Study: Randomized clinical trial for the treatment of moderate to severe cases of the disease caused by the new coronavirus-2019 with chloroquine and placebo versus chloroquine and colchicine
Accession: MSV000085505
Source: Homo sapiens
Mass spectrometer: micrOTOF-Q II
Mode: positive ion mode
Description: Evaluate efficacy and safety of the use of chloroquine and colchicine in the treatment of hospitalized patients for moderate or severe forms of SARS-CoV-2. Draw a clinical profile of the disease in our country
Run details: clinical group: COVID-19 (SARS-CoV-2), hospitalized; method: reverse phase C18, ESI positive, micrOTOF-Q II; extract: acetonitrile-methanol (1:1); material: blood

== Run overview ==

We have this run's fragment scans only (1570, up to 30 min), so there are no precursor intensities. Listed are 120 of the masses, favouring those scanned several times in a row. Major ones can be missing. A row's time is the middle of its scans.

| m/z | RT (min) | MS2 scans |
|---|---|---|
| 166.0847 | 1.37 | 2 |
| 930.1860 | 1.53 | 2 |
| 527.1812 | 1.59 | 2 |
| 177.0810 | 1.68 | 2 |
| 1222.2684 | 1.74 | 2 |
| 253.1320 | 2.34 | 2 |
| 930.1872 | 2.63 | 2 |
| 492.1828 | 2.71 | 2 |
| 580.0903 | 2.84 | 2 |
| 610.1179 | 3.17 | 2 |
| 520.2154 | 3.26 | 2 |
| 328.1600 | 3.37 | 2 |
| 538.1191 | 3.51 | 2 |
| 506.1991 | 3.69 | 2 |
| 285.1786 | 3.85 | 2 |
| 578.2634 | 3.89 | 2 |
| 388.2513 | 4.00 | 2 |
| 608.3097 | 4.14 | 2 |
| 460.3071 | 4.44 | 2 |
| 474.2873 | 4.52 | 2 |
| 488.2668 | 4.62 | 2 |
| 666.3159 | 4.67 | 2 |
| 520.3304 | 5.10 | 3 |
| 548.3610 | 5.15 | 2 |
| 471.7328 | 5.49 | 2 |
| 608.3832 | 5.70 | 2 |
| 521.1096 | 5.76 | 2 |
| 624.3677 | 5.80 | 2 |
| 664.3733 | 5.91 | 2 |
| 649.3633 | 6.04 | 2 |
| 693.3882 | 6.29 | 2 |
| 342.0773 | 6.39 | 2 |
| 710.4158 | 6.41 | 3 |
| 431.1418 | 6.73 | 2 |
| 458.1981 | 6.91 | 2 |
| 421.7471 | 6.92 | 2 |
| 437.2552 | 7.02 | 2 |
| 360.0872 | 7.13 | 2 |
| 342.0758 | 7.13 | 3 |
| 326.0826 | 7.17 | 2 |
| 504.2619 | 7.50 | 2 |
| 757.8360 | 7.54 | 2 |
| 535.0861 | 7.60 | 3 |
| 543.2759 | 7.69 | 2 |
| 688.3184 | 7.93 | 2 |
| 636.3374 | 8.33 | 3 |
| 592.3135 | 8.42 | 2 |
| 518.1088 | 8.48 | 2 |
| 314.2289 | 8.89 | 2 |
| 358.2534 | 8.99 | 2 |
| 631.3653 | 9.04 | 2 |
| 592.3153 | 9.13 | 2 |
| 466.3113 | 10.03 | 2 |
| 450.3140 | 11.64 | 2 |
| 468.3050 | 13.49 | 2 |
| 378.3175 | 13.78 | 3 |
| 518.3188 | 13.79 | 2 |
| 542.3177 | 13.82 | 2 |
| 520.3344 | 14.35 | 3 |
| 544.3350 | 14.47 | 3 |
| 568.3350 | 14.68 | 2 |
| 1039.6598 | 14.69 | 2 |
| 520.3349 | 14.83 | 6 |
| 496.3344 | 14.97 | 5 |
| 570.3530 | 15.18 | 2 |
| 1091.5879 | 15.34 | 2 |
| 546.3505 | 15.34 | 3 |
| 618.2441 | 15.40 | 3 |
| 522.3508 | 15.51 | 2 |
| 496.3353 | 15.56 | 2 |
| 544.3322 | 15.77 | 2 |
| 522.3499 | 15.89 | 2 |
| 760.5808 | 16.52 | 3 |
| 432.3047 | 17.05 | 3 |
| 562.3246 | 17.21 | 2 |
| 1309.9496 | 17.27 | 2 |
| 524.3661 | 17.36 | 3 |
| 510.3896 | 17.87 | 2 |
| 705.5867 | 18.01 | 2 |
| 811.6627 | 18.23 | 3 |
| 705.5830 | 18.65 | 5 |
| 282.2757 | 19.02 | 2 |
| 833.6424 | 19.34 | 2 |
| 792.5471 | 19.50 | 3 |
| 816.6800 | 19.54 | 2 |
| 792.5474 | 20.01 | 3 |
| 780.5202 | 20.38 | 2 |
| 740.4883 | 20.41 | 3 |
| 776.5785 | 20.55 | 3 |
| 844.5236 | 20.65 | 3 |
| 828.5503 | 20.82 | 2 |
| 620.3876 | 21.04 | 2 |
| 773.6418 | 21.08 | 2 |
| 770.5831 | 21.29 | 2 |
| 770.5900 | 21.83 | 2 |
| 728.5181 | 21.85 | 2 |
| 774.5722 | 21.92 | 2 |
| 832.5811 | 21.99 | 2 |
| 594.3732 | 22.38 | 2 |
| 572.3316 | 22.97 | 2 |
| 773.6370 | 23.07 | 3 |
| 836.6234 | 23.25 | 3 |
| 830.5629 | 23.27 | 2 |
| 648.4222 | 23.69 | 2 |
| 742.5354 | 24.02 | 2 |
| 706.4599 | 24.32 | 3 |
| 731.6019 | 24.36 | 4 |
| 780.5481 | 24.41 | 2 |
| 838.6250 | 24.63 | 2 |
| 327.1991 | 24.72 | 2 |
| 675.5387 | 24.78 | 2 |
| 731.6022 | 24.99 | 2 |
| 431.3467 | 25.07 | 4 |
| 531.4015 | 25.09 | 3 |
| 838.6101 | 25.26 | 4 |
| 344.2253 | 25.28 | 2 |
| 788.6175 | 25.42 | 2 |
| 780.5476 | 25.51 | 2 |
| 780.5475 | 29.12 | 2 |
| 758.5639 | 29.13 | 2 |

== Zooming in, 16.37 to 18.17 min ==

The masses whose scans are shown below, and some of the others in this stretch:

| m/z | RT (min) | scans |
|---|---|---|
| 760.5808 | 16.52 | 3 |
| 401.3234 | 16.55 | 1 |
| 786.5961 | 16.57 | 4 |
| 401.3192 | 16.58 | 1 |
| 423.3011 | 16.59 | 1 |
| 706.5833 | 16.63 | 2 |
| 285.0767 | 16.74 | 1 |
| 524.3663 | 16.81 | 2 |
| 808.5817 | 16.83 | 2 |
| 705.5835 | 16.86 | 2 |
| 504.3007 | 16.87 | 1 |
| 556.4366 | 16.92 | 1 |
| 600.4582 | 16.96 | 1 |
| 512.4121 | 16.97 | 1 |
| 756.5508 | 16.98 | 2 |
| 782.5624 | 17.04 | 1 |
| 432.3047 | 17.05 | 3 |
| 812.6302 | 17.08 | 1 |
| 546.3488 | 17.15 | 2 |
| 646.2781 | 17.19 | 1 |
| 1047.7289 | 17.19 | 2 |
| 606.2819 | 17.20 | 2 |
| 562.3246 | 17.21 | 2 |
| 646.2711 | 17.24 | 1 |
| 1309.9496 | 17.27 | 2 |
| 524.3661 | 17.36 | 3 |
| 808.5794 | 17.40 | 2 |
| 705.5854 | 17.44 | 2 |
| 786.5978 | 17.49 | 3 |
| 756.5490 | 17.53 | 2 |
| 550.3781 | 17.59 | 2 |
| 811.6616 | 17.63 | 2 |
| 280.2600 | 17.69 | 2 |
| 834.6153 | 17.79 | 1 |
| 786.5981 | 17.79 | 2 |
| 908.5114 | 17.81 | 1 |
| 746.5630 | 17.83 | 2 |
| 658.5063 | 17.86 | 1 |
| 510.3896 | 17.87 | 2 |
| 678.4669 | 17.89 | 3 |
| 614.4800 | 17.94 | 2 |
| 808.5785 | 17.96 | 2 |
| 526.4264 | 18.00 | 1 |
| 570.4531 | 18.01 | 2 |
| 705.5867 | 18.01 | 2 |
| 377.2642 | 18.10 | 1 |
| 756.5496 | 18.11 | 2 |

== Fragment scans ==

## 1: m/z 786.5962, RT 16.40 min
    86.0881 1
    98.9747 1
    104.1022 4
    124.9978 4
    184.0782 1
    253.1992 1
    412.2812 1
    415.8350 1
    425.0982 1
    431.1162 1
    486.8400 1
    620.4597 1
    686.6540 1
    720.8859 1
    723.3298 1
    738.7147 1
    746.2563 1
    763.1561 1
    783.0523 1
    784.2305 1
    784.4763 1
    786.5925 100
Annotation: Ion formula probably C44H85NO8P+.

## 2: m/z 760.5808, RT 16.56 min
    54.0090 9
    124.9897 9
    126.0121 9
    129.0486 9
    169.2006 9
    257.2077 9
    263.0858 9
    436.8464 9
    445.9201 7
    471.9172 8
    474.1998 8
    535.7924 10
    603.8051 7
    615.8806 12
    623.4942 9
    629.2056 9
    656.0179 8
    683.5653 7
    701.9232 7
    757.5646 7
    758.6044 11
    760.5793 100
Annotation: Ion formula probably C42H83NO8P+.

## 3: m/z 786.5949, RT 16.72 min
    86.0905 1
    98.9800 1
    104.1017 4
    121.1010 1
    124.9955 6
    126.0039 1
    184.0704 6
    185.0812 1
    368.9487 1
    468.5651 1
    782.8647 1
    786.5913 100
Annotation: Lipid: PC 36:2 (C44H84NO8P, [M+H]+).
Assigned peaks: 786.5913: C44H85NO8P+ precursor; 185.0812: C9H13O4+; 121.1010: C9H13+

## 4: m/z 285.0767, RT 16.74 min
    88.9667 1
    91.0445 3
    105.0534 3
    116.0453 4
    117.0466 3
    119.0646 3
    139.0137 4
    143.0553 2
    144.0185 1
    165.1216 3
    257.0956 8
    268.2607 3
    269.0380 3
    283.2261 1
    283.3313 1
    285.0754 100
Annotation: Fragments with one fitting formula: 105.0534 C4H9O3+. Formula: undetermined. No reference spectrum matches.

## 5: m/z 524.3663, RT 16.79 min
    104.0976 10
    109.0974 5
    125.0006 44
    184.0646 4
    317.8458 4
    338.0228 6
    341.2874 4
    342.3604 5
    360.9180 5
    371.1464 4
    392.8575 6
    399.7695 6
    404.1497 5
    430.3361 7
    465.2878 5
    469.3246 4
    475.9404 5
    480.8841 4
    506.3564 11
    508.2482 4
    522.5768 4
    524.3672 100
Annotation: Ion formula probably C26H55NO7P+.

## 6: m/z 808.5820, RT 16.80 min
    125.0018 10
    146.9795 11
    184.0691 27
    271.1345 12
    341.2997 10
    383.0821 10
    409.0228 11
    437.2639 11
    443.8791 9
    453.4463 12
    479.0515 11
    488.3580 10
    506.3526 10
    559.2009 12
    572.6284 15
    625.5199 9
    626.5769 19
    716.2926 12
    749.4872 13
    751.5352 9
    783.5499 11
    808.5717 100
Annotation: Ion formula probably C46H83NO8P+.

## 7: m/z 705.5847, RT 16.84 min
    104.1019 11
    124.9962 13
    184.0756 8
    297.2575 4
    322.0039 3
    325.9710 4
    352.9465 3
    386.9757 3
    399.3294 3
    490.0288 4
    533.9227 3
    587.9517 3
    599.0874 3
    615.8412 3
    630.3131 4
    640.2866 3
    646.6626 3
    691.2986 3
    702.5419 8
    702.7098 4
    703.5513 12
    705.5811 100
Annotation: Ion formula probably C39H82N2O6P+.

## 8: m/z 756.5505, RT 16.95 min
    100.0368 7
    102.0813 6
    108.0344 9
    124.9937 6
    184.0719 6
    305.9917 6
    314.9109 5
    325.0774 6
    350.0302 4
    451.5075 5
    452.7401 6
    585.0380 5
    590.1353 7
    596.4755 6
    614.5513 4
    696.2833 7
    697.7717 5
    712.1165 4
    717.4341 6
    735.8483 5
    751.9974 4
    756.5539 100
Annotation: Level 3: PC 34:3 | C42H78NO8P | [M+H]+.
Assigned peaks: 756.5539: C42H79NO8P+ precursor; 614.5513: C40H72NO3+ (C2H7O5P lost); 596.4755: C35H67NO4P+ (C7H12O4 lost); 184.0719: C5H15NO4P+

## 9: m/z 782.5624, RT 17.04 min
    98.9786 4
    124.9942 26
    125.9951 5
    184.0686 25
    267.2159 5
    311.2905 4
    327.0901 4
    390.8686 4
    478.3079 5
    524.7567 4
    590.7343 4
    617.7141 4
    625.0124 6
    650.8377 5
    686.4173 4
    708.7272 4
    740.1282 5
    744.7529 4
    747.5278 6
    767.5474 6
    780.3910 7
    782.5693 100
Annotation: Ion formula probably C44H81NO8P+.

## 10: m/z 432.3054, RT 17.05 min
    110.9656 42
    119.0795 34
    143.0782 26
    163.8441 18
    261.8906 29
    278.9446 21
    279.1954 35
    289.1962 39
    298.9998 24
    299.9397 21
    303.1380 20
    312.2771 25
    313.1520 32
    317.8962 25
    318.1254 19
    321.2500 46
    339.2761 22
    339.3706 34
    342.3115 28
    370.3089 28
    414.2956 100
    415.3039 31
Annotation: Mass differences fit H2O to 414.2956. Fragments with one fitting formula: 119.0795 C4H11N2O2+. Formula: undetermined. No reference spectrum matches.

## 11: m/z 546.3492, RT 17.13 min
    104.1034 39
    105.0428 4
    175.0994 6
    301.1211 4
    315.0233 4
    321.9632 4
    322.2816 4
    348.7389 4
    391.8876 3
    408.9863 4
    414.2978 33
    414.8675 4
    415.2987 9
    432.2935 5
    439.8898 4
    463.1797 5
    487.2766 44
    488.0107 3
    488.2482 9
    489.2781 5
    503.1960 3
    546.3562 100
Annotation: A weak lead: LPC 18:0, C26H54NO7P, [M+Na]+. Estimated probability 0.56.
Assigned peaks: 546.3562: C26H54NNaO7P+ precursor; 487.2766: C23H45NaO7P+ (C3H9N lost)

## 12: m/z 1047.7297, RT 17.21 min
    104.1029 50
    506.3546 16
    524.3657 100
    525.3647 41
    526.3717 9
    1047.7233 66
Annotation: Elutes with scan 11, and the two masses fit one molecule, C26H54NO7P, as [M+Na]+ there and [2M+H]+ here. The ion is then C52H109N2O14P2+.

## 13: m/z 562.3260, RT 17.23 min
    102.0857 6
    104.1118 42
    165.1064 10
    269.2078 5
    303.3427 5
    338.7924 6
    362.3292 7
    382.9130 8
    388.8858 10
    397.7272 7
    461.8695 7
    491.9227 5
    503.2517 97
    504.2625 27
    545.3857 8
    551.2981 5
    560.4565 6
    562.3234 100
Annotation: Comes out with scan 11, and together they fit one molecule, C26H54NO7P, as [M+Na]+ there and [M+K]+ here. A weak lead: LPC 18:0, C26H54NO7P, [M+K]+. This ion alone may not settle the call. Estimated probability 0.51.
Assigned peaks: 562.3234: C26H54KNO7P+ precursor; 503.2517: C23H45KO7P+ (C3H9N lost); 269.2078: C16H29O3+

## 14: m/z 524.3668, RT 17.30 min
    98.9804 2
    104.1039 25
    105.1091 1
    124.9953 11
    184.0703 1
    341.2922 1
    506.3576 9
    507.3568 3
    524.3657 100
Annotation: The ion is C26H55NO7P+.

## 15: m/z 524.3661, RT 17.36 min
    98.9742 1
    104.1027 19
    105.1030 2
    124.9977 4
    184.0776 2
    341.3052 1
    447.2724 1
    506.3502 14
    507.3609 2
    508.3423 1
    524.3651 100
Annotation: The ion is C26H55NO7P+.

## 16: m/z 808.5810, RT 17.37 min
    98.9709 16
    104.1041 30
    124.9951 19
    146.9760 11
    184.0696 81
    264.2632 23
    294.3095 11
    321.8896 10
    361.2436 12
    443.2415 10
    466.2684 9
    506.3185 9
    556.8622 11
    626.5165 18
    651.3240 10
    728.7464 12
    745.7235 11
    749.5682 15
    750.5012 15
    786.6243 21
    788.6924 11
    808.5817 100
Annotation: The ion is C44H84NNaO8P+. This ion alone may not settle the call.

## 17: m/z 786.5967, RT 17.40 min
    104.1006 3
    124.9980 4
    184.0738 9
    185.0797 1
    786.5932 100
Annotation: The ion is C44H85NO8P+. Estimated probability 1.00. Class: Glycerophospholipids.
Assigned peaks: 786.5932: C44H85NO8P+ precursor; 124.9980: C2H6O4P+

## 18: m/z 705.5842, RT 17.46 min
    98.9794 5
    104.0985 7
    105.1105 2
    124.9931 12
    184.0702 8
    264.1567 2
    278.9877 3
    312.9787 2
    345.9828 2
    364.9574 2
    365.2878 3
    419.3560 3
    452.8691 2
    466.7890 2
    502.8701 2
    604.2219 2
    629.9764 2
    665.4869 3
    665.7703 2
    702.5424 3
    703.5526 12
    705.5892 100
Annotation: Ion formula probably C39H82N2O6P+. This scan alone may not settle the call.

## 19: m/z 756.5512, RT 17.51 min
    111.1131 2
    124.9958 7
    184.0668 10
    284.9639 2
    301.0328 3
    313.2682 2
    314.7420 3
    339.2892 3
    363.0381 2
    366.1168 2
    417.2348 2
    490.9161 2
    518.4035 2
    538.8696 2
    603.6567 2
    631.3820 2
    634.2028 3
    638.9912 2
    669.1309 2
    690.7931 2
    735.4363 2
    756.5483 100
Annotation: Ion formula probably C42H79NO8P+.

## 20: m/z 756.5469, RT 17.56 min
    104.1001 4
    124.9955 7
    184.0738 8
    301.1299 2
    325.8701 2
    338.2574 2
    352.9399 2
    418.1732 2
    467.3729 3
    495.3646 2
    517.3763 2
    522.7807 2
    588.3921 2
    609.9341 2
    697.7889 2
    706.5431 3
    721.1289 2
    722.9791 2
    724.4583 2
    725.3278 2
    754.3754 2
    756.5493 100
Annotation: phosphatidylcholine; PC 34:3; C42H78NO8P; [M+H]+. Only the total of carbons and double bonds is known.
Assigned peaks: 756.5493: C42H79NO8P+ precursor; 706.5431: C38H77NO8P+ (C4H2 lost); 467.3729: C28H51O5+

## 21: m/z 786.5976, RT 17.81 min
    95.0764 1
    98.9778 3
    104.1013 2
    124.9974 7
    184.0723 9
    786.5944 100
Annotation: [M+H]+ of PC 36:2, C44H84NO8P (rule-based lipid annotation).
Assigned peaks: 786.5944: C44H85NO8P+ precursor; 184.0723: C5H15NO4P+

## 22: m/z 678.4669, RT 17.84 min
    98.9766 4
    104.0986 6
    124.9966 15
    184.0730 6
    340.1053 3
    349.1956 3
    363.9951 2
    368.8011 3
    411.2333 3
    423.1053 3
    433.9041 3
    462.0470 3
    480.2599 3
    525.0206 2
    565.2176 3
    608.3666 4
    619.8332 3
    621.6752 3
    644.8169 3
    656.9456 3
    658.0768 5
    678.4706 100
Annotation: Ion formula probably C35H69NO9P+.

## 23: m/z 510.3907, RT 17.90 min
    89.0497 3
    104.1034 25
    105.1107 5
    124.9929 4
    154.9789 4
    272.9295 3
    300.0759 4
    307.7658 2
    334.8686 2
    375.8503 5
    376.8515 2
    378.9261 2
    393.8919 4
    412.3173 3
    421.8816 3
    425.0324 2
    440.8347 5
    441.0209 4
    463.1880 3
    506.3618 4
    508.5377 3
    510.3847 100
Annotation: Ion formula probably C26H57NO6P+.

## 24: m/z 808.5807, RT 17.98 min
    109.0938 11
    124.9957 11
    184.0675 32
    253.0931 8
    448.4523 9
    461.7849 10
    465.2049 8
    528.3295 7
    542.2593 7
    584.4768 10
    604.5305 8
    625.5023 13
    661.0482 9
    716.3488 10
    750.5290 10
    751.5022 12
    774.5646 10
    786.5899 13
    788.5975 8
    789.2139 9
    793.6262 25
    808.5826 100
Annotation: Ion formula probably C46H83NO8P+.

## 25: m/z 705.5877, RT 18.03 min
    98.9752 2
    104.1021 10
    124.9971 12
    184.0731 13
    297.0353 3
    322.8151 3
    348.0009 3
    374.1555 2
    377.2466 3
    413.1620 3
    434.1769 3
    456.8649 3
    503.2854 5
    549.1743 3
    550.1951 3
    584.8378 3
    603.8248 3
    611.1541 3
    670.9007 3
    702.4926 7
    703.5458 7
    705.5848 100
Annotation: SM 34:0;O2, C39H81N2O6P, [M+H]+; sphingomyelin by its class-specific fragments.
Assigned peaks: 705.5848: C39H82N2O6P+ precursor; 184.0731: C5H15NO4P+; 124.9971: C4HN2O3+

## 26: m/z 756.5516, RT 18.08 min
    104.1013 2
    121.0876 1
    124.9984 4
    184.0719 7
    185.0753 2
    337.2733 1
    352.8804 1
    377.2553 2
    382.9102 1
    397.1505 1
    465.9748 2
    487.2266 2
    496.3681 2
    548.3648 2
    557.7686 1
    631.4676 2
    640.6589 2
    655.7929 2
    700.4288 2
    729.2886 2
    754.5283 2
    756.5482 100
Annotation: Lipid: PC 34:3 (C42H78NO8P, [M+H]+).
Assigned peaks: 756.5482: C42H79NO8P+ precursor; 631.4676: C35H68O7P+ (C7H11NO lost); 548.3648: C28H55NO7P+; 337.2733: C21H37O3+; 184.0719: C5H15NO4P+; 124.9984: C2H6O4P+

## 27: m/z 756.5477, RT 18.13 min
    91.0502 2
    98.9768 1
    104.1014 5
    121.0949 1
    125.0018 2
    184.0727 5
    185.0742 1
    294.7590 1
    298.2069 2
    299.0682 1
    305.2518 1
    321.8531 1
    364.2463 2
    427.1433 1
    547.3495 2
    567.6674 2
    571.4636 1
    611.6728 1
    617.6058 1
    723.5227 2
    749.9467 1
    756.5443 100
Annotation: Level 3: PC 34:3 | C42H78NO8P | [M+H]+. Sum composition; the individual chains are not resolved.
Assigned peaks: 756.5443: C42H79NO8P+ precursor; 364.2463: C21H34NO4+; 184.0727: C5H15NO4P+

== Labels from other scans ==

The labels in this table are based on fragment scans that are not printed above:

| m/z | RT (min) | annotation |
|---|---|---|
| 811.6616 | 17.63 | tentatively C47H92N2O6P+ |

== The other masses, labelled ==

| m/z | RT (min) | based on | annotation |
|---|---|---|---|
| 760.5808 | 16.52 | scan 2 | tentatively C42H83NO8P+ |
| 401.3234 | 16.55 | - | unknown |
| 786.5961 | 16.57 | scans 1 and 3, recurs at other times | PC 36:2, C44H84NO8P [M+H]+ (perhaps background, or a peak's tail) |
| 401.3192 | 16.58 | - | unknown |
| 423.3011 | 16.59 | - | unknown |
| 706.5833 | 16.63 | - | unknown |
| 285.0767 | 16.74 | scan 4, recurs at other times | unknown (perhaps background, or a peak's tail) |
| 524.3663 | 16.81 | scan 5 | tentatively C26H55NO7P+ |
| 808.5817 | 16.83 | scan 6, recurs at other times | tentatively C46H83NO8P+ (perhaps background, or a peak's tail) |
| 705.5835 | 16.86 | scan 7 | tentatively C39H82N2O6P+ |
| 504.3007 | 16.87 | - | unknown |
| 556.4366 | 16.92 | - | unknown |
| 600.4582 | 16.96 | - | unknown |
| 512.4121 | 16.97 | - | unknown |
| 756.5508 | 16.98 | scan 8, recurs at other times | PC 34:3, C42H78NO8P [M+H]+ (perhaps background, or a peak's tail) |
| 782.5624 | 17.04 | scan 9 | tentatively C44H81NO8P+ |
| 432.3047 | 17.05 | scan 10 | unknown |
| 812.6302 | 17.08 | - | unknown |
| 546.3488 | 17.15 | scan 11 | tentatively LPC 18:0, C26H54NO7P [M+Na]+ |
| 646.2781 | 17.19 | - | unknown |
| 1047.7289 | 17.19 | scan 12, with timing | probably [2M+H]+ of the molecule that gives 546.3488 (tentatively LPC 18:0) |
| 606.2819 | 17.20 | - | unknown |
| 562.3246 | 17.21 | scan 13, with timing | probably [M+K]+ of the molecule that gives 546.3488 (tentatively LPC 18:0) |
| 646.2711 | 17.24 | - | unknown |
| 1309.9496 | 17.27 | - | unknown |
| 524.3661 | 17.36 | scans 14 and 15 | probably C26H55NO7P+ |
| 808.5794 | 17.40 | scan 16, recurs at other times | probably C44H84NNaO8P+ (perhaps background, or a peak's tail) |
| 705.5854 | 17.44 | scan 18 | tentatively C39H82N2O6P+ |
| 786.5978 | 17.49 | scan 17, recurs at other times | C44H85NO8P+ (perhaps background, or a peak's tail) |
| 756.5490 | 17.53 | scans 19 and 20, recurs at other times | PC 34:3, C42H78NO8P [M+H]+ (perhaps background, or a peak's tail) |
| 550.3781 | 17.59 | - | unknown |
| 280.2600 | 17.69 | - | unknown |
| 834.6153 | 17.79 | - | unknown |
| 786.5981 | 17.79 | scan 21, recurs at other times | PC 36:2, C44H84NO8P [M+H]+ (perhaps background, or a peak's tail) |
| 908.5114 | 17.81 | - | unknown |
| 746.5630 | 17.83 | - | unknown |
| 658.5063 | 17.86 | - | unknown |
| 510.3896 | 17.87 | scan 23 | tentatively C26H57NO6P+ |
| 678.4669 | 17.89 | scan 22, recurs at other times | tentatively C35H69NO9P+ (perhaps background, or a peak's tail) |
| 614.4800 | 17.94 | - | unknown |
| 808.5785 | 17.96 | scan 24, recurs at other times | tentatively C46H83NO8P+ (perhaps background, or a peak's tail) |
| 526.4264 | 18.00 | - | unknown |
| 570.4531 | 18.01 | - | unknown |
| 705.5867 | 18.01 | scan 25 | SM 34:0;O2, C39H81N2O6P [M+H]+ |
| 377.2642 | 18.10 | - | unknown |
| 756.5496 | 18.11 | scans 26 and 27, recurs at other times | PC 34:3, C42H78NO8P [M+H]+ (perhaps background, or a peak's tail) |

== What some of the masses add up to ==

- At 17.15 min, 3 masses probably come from one molecule, tentatively LPC 18:0 (C26H54NO7P): 546.3488 [M+Na]+, 562.3246 [M+K]+ and 1047.7289 [2M+H]+.